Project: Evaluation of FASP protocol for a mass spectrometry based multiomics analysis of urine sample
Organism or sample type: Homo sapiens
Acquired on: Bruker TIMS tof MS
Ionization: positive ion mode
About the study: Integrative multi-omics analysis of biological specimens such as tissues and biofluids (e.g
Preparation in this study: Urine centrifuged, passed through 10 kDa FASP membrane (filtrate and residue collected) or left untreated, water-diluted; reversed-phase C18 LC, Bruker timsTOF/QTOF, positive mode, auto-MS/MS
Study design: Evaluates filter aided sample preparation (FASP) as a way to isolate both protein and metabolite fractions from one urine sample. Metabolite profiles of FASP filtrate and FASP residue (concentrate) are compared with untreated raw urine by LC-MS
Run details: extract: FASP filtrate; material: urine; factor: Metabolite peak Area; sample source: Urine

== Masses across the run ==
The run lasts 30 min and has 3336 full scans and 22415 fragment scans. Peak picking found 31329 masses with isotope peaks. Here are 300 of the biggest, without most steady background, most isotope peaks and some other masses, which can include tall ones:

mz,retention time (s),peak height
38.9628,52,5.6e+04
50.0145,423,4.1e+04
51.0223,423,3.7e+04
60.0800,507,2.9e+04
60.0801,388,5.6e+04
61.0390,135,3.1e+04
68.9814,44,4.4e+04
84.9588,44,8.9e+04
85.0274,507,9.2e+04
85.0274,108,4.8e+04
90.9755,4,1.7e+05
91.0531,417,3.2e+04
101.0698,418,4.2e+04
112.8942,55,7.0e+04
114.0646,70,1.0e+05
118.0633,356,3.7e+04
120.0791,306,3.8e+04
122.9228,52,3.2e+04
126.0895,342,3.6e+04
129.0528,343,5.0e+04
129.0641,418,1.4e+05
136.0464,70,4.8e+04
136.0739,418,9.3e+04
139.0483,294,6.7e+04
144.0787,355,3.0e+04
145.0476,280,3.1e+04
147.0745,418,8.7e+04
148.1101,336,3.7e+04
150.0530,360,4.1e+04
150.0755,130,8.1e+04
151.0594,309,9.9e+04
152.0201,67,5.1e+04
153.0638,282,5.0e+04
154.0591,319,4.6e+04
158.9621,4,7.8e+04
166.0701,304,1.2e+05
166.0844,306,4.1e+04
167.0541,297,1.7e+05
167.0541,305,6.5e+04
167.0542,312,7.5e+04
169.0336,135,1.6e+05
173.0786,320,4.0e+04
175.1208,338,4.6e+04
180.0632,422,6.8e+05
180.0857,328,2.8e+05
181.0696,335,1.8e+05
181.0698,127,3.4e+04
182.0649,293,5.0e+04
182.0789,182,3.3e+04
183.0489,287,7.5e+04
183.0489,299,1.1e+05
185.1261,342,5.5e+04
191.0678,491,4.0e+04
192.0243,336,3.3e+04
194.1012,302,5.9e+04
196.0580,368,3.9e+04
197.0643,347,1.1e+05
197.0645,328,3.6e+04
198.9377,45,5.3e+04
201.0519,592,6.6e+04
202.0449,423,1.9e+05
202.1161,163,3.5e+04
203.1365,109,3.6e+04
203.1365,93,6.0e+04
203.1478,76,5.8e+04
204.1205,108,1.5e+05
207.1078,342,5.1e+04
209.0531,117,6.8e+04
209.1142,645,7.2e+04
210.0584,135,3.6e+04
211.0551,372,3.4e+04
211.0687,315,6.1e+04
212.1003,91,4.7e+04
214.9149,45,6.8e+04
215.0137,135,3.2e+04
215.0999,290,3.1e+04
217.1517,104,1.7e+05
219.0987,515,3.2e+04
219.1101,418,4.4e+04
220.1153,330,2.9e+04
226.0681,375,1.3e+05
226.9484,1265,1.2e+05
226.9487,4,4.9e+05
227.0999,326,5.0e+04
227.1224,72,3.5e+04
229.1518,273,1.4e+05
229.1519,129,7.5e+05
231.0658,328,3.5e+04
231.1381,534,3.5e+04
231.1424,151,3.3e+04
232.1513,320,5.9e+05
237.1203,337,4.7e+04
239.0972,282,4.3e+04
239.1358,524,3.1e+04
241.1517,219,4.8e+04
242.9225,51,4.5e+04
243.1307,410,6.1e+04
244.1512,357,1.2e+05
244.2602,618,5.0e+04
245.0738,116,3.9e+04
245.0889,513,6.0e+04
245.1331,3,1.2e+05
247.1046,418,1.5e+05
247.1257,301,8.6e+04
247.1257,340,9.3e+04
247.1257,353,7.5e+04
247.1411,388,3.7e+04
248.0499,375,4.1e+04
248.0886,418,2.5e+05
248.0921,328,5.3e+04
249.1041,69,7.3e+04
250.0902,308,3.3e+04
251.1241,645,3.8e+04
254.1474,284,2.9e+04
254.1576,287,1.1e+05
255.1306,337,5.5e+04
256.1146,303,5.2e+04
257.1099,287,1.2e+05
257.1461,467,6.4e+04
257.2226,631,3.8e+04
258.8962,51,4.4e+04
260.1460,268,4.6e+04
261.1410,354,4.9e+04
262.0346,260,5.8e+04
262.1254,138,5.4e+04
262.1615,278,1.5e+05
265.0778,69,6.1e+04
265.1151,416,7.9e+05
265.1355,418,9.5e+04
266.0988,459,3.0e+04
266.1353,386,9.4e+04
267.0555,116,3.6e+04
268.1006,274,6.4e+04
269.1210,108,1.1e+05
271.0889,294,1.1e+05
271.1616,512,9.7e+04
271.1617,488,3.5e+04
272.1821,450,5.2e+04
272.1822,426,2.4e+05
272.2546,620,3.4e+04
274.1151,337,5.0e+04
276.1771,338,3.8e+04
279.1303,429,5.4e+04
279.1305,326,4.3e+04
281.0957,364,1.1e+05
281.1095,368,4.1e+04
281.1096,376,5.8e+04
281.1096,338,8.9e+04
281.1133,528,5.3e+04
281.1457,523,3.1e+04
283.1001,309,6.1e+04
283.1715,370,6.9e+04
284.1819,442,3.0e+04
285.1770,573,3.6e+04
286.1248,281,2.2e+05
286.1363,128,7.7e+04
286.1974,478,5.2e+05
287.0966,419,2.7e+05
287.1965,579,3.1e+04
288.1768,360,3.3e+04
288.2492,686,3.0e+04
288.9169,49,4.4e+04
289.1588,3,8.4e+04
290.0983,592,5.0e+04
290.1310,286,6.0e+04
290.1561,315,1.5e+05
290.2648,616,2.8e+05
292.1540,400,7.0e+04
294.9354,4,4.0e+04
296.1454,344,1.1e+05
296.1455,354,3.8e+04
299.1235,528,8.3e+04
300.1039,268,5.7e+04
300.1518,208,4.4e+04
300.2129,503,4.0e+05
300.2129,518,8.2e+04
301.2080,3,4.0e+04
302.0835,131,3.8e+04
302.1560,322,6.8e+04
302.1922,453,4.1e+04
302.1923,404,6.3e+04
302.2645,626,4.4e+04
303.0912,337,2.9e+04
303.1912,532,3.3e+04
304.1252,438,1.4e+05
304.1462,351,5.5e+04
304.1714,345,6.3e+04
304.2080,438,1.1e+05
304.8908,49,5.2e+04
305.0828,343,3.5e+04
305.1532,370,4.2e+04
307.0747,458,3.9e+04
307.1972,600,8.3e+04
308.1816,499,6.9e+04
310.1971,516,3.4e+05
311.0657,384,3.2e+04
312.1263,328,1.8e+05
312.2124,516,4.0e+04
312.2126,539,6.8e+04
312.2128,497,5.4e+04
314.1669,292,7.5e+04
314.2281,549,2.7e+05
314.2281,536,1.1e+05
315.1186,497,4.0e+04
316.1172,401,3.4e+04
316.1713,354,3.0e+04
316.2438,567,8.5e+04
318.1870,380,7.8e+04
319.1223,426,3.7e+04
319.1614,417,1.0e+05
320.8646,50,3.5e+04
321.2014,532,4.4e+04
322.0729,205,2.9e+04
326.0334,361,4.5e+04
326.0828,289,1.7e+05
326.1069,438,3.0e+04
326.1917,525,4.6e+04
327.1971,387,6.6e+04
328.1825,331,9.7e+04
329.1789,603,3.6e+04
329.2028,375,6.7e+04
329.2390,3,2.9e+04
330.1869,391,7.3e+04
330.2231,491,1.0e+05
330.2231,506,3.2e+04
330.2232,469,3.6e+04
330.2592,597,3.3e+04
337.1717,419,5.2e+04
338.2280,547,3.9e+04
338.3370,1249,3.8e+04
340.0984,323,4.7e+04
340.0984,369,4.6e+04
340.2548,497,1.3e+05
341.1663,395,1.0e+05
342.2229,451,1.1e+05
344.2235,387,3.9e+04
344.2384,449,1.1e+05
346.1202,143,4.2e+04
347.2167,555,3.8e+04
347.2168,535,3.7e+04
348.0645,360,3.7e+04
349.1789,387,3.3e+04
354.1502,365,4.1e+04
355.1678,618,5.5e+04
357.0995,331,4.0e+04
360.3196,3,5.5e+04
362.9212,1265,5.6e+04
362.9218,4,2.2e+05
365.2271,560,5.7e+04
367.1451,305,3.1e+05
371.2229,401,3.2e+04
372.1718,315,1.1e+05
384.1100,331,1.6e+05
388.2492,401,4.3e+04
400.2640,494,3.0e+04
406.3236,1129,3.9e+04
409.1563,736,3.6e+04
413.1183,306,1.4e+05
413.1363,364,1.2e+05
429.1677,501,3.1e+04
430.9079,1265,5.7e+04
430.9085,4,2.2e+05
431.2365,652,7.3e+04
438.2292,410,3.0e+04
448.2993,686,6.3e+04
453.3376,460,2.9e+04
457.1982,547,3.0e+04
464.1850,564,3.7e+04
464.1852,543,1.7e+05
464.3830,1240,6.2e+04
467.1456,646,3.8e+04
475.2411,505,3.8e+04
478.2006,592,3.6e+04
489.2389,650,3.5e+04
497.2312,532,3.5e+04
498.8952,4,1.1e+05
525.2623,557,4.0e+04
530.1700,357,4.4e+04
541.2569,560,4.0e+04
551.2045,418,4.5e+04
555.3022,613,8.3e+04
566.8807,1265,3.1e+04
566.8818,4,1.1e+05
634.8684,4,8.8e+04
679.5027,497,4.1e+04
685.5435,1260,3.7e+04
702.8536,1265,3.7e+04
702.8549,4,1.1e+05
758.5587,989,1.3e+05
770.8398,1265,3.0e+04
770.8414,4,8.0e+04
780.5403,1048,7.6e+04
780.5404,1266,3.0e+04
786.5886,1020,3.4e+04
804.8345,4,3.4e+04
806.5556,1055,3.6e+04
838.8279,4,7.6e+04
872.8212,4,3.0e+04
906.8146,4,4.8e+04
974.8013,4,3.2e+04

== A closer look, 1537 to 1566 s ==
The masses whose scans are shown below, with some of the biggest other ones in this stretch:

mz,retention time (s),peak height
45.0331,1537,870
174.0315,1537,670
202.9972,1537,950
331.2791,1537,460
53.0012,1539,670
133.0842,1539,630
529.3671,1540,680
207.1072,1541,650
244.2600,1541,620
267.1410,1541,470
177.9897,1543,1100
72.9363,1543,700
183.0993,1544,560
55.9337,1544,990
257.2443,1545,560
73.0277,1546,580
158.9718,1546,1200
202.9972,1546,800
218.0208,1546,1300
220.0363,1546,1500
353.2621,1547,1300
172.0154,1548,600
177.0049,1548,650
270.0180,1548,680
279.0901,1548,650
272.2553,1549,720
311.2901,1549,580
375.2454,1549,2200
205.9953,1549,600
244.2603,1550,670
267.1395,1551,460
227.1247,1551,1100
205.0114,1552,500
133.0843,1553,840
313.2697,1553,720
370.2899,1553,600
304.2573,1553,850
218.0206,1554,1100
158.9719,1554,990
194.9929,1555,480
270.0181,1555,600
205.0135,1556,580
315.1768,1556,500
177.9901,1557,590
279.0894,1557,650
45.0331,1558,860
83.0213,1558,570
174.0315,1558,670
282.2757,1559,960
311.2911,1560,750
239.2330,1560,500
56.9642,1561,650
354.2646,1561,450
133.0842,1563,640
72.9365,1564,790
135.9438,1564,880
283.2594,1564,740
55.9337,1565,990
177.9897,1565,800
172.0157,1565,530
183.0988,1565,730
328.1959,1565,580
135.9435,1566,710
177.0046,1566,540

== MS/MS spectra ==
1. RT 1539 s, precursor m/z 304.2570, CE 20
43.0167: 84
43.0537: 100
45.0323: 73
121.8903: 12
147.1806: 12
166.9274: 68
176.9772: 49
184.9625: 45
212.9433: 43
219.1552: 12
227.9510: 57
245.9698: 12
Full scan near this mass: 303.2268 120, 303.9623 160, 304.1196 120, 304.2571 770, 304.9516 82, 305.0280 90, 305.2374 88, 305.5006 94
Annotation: Tentative composition C18H35NNaO+. This ion alone may not settle the call. Much of the strong signal is not assigned to this ion.

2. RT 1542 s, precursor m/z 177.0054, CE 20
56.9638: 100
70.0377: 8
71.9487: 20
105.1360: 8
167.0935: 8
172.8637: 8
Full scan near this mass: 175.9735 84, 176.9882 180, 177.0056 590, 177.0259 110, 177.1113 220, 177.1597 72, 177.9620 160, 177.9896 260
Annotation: Reads as inorganic or metal-containing ion.

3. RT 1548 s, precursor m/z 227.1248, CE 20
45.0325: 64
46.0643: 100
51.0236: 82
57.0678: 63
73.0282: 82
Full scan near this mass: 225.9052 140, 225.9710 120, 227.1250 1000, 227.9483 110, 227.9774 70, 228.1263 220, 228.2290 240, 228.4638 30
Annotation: Tentative composition C12H19O4+. This scan alone may not settle the call.
Peak formulas, by exact mass:
  73.0282 C3H5O2+
  57.0678 C4H9+
  51.0236 C4H3+
  45.0325 C2H5O+
Possible structures for C12H18O4 [M+H]+ (probability):
  Dibutyl squarate, CCCCOc1c(OCCCC)c(=O)c1=O (13%)
  something else (87%)

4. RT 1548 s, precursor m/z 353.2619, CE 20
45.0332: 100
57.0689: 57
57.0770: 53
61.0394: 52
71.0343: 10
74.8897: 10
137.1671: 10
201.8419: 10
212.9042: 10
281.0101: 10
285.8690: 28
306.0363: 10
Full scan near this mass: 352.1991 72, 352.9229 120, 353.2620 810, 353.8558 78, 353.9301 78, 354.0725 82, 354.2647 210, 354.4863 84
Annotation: Tentative composition C21H37O4+. This ion alone may not settle the call.
Peak formulas, by exact mass:
  57.0689 C4H9+
  45.0332 C2H5O+

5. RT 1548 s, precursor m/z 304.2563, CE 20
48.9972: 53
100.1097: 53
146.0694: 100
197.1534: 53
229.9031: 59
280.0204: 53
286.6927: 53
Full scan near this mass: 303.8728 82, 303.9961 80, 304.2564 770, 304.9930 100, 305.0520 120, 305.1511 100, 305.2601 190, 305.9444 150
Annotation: Tentative composition C18H35NNaO+. This ion alone may not settle the call. Much of the strong signal is not assigned to this ion.

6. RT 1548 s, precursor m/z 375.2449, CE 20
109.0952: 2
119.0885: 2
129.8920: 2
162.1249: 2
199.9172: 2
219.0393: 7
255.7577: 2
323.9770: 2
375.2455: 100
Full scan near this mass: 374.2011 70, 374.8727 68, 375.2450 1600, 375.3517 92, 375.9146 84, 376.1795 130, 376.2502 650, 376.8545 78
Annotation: Tentative composition C21H36NaO4+. This ion alone may not settle the call.

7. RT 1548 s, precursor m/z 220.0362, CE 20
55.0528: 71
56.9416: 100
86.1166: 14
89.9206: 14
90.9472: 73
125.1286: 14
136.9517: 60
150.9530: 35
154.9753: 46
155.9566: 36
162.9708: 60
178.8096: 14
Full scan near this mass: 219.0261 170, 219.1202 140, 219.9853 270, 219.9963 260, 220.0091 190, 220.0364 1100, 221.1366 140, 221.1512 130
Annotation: Reads as inorganic or metal-containing ion.

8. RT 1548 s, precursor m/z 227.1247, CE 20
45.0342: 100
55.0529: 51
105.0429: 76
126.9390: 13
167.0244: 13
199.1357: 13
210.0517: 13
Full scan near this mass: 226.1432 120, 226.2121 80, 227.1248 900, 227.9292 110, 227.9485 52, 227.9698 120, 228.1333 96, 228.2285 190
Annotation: Tentative composition C12H19O4+. This scan alone may not settle the call.
Peak formulas, by exact mass:
  55.0529 C4H7+
  45.0342 C2H5O+
Possible structures for C12H18O4 [M+H]+ (probability):
  Dibutyl squarate, CCCCOc1c(OCCCC)c(=O)c1=O (13%)
  something else (87%)

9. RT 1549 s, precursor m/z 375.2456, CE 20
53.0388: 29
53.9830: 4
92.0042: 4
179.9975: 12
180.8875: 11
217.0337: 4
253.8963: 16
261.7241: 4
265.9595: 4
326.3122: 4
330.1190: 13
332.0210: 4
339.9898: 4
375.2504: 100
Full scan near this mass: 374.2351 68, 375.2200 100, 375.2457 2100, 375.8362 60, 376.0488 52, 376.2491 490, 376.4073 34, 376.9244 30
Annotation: Tentative composition C21H36NaO4+. This ion alone may not settle the call.

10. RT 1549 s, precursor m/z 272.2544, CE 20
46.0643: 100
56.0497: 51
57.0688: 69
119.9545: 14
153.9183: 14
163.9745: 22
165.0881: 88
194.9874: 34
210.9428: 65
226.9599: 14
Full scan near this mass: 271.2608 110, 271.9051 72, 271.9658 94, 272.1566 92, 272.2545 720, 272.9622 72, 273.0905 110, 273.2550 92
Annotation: By mass alone: 57.0688 C4H9+, 56.0497 C3H6N+, 46.0643 C2H8N+.

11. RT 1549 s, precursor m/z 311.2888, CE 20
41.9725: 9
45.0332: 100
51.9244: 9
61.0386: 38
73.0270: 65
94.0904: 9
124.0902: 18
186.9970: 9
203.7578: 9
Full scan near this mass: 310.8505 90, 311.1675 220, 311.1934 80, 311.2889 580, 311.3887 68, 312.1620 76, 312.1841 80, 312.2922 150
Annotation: By mass alone: 73.0270 C3H5O2+, 45.0332 C2H5O+. The spectrum may be mixed.

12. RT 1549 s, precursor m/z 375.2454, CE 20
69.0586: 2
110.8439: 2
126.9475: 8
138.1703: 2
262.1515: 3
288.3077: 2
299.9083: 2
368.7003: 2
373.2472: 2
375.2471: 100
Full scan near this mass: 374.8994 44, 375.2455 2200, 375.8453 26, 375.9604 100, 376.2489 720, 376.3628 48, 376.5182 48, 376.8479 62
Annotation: Tentative composition C21H36NaO4+. This ion alone may not settle the call.

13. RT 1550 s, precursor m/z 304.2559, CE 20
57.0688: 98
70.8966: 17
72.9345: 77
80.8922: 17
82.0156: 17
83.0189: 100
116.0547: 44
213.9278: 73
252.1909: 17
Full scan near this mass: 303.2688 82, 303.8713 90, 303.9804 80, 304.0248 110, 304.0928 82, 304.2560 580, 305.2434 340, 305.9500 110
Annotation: Tentative composition C18H35NNaO+. This ion alone may not settle the call. Much of the strong signal is not assigned to this ion.

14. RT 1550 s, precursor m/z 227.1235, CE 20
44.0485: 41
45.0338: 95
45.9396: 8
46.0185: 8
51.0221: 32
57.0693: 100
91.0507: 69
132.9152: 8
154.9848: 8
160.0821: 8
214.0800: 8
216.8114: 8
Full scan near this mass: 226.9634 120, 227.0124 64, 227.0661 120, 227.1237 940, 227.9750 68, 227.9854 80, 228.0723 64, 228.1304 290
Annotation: Tentative composition C12H19O4+. This scan alone may not settle the call.
Peak formulas, by exact mass:
  57.0693 C4H9+
  51.0221 C4H3+
  45.0338 C2H5O+
Possible structures for C12H18O4 [M+H]+ (probability):
  Dibutyl squarate, CCCCOc1c(OCCCC)c(=O)c1=O (13%)
  something else (87%)

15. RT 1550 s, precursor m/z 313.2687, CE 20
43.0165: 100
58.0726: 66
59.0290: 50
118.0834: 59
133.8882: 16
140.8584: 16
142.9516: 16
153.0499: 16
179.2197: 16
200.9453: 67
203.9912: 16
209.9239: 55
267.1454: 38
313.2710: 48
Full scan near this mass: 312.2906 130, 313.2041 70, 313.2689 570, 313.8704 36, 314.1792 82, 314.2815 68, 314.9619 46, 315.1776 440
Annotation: Tentative composition C19H37O3+. This scan alone may not settle the call. Much of the strong signal is not assigned to this ion.

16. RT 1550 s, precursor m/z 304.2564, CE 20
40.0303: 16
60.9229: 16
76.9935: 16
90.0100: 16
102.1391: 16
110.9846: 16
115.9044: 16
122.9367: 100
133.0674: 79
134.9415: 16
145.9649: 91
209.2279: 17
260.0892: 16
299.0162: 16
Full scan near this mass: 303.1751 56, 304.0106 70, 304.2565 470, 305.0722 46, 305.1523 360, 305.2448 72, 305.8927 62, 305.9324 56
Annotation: Tentative composition C18H35NNaO+. This ion alone may not settle the call. Much of the strong signal is not assigned to this ion.

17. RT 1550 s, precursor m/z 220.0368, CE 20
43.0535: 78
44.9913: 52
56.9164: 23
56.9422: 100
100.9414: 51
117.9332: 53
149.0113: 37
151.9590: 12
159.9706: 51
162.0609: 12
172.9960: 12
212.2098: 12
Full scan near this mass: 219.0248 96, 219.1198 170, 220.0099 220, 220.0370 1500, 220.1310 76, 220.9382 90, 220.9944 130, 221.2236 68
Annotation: Reads as inorganic or metal-containing ion. This scan alone may not settle the call.

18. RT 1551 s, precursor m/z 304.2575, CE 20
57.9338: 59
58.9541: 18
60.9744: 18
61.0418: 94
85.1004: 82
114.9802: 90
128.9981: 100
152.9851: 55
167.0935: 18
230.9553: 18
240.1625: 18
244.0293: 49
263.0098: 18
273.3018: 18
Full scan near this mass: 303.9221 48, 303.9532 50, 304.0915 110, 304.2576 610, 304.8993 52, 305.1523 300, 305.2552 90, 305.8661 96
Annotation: Tentative composition C18H35NNaO+. This ion alone may not settle the call. Much of the strong signal is not assigned to this ion.

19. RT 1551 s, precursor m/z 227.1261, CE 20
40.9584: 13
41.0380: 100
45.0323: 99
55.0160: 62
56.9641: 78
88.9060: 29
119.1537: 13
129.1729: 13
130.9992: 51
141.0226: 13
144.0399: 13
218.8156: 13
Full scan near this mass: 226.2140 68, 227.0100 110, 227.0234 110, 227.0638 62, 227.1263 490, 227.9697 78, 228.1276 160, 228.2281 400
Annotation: By mass alone: 55.0160 C3H3O+, 45.0323 C2H5O+, 41.0380 C3H5+.

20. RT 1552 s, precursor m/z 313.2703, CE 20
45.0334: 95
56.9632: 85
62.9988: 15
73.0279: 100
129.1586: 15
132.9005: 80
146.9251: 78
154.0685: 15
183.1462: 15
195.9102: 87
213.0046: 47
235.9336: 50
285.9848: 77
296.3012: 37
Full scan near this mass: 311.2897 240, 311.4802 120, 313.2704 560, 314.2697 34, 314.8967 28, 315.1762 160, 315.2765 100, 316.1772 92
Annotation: Tentative composition C19H37O3+. This scan alone may not settle the call. Much of the strong signal is not assigned to this ion.

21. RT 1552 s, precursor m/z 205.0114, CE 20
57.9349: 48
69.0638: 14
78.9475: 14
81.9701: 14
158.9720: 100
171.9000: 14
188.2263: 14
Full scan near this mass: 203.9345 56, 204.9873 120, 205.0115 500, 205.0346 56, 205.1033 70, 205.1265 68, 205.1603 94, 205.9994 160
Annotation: Reads as inorganic or metal-containing ion.

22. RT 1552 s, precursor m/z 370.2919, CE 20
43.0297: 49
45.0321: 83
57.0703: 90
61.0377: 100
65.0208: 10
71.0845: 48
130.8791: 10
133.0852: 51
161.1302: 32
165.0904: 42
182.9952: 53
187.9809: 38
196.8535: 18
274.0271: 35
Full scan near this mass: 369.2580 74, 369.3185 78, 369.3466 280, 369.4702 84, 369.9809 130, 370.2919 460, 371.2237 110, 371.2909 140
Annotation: Tentative composition C21H40NO4+. This scan alone may not settle the call.
Peak formulas, by exact mass:
  165.0904 C10H13O2+
  161.1302 C12H17+
  71.0845 C5H11+
  57.0703 C4H9+
  45.0321 C2H5O+

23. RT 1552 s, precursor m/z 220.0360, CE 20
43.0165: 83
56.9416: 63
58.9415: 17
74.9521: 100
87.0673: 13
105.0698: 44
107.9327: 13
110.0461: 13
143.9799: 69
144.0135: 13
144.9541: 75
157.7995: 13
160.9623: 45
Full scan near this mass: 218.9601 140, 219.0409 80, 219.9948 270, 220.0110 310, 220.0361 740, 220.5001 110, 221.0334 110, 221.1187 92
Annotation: Reads as inorganic or metal-containing ion. The spectrum may be mixed.

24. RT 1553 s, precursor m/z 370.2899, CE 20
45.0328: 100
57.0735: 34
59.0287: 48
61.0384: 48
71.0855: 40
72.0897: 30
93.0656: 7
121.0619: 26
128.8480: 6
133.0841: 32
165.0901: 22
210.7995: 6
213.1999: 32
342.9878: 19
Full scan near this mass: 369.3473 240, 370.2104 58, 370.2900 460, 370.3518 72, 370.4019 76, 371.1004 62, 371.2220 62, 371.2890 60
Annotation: Tentative composition C21H40NO4+. This scan alone may not settle the call. Much of the strong signal is not assigned to this ion.

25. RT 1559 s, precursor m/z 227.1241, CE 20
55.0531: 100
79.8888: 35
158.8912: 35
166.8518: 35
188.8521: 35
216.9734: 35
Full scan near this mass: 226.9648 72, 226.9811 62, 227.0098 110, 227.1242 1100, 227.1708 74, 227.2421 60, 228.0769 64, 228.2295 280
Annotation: Tentative composition C12H19O4+. This scan alone may not settle the call. Much of the strong signal is not assigned to this ion.

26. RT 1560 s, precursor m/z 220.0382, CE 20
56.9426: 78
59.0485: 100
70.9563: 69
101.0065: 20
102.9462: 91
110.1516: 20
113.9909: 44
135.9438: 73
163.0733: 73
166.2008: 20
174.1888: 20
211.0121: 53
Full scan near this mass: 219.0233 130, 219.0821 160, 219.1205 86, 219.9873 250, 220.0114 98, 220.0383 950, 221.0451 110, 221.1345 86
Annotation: Reads as inorganic or metal-containing ion. This scan alone may not settle the call.

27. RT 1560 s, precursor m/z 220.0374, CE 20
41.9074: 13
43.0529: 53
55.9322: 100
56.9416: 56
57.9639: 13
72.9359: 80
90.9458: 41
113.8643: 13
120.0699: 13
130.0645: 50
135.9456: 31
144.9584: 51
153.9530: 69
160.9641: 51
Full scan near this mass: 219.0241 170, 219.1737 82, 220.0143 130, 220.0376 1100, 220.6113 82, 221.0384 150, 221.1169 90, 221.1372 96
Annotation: Reads as inorganic or metal-containing ion.

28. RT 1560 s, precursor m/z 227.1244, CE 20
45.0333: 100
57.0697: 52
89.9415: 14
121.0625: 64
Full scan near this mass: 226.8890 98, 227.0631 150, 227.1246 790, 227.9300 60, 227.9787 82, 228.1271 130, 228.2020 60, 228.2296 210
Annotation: Tentative composition C12H19O4+. This scan alone may not settle the call.
Peak formulas, by exact mass:
  121.0625 C8H9O+
  57.0697 C4H9+
  45.0333 C2H5O+
Possible structures for C12H18O4 [M+H]+ (probability):
  Dibutyl squarate, CCCCOc1c(OCCCC)c(=O)c1=O (13%)
  something else (87%)

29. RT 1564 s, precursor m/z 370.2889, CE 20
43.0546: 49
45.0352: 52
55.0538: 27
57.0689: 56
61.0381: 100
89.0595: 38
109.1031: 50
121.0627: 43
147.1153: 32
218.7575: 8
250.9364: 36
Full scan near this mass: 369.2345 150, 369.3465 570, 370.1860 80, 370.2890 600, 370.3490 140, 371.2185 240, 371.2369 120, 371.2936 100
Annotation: Tentative composition C21H40NO4+. This scan alone may not settle the call.
Peak formulas, by exact mass:
  147.1153 C11H15+
  121.0627 C8H9O+
  57.0689 C4H9+
  55.0538 C4H7+
  43.0546 C3H7+

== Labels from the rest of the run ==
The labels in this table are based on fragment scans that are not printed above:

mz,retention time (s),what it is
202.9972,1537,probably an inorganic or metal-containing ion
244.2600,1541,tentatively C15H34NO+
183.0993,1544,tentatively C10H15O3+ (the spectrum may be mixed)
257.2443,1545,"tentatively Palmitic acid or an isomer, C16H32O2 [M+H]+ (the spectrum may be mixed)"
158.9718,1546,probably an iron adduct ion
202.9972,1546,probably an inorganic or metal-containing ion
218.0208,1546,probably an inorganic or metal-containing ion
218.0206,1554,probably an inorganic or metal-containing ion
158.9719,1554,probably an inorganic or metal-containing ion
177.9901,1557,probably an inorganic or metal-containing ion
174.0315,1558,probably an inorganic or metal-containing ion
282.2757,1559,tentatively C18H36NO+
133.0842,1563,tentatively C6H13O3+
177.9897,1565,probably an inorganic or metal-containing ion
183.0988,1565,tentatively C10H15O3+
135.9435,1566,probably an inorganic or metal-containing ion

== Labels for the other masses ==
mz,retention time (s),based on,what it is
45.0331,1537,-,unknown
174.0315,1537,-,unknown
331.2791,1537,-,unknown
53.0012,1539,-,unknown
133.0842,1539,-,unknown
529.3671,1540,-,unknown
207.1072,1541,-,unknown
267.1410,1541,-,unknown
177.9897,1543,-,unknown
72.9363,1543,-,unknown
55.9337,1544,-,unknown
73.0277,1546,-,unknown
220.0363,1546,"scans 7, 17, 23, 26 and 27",probably an inorganic or metal-containing ion
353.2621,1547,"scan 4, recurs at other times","tentatively C21H37O4+ (perhaps background, or a peak's tail)"
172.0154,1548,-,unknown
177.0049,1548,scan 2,probably an inorganic or metal-containing ion
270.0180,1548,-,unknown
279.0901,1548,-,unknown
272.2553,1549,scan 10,unknown
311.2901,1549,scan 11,unknown
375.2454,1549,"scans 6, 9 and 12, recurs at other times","tentatively C21H36NaO4+ (perhaps background, or a peak's tail)"
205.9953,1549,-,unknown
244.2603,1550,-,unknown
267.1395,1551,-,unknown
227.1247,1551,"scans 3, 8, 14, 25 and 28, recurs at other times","tentatively C12H19O4+ (perhaps background, or a peak's tail)"
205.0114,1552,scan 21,probably an inorganic or metal-containing ion
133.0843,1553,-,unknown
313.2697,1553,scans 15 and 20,tentatively C19H37O3+ (the spectrum may be mixed)
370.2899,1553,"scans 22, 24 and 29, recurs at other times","tentatively C21H40NO4+ (perhaps background, or a peak's tail)"
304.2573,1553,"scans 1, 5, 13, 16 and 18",tentatively C18H35NNaO+ (the spectrum may be mixed)
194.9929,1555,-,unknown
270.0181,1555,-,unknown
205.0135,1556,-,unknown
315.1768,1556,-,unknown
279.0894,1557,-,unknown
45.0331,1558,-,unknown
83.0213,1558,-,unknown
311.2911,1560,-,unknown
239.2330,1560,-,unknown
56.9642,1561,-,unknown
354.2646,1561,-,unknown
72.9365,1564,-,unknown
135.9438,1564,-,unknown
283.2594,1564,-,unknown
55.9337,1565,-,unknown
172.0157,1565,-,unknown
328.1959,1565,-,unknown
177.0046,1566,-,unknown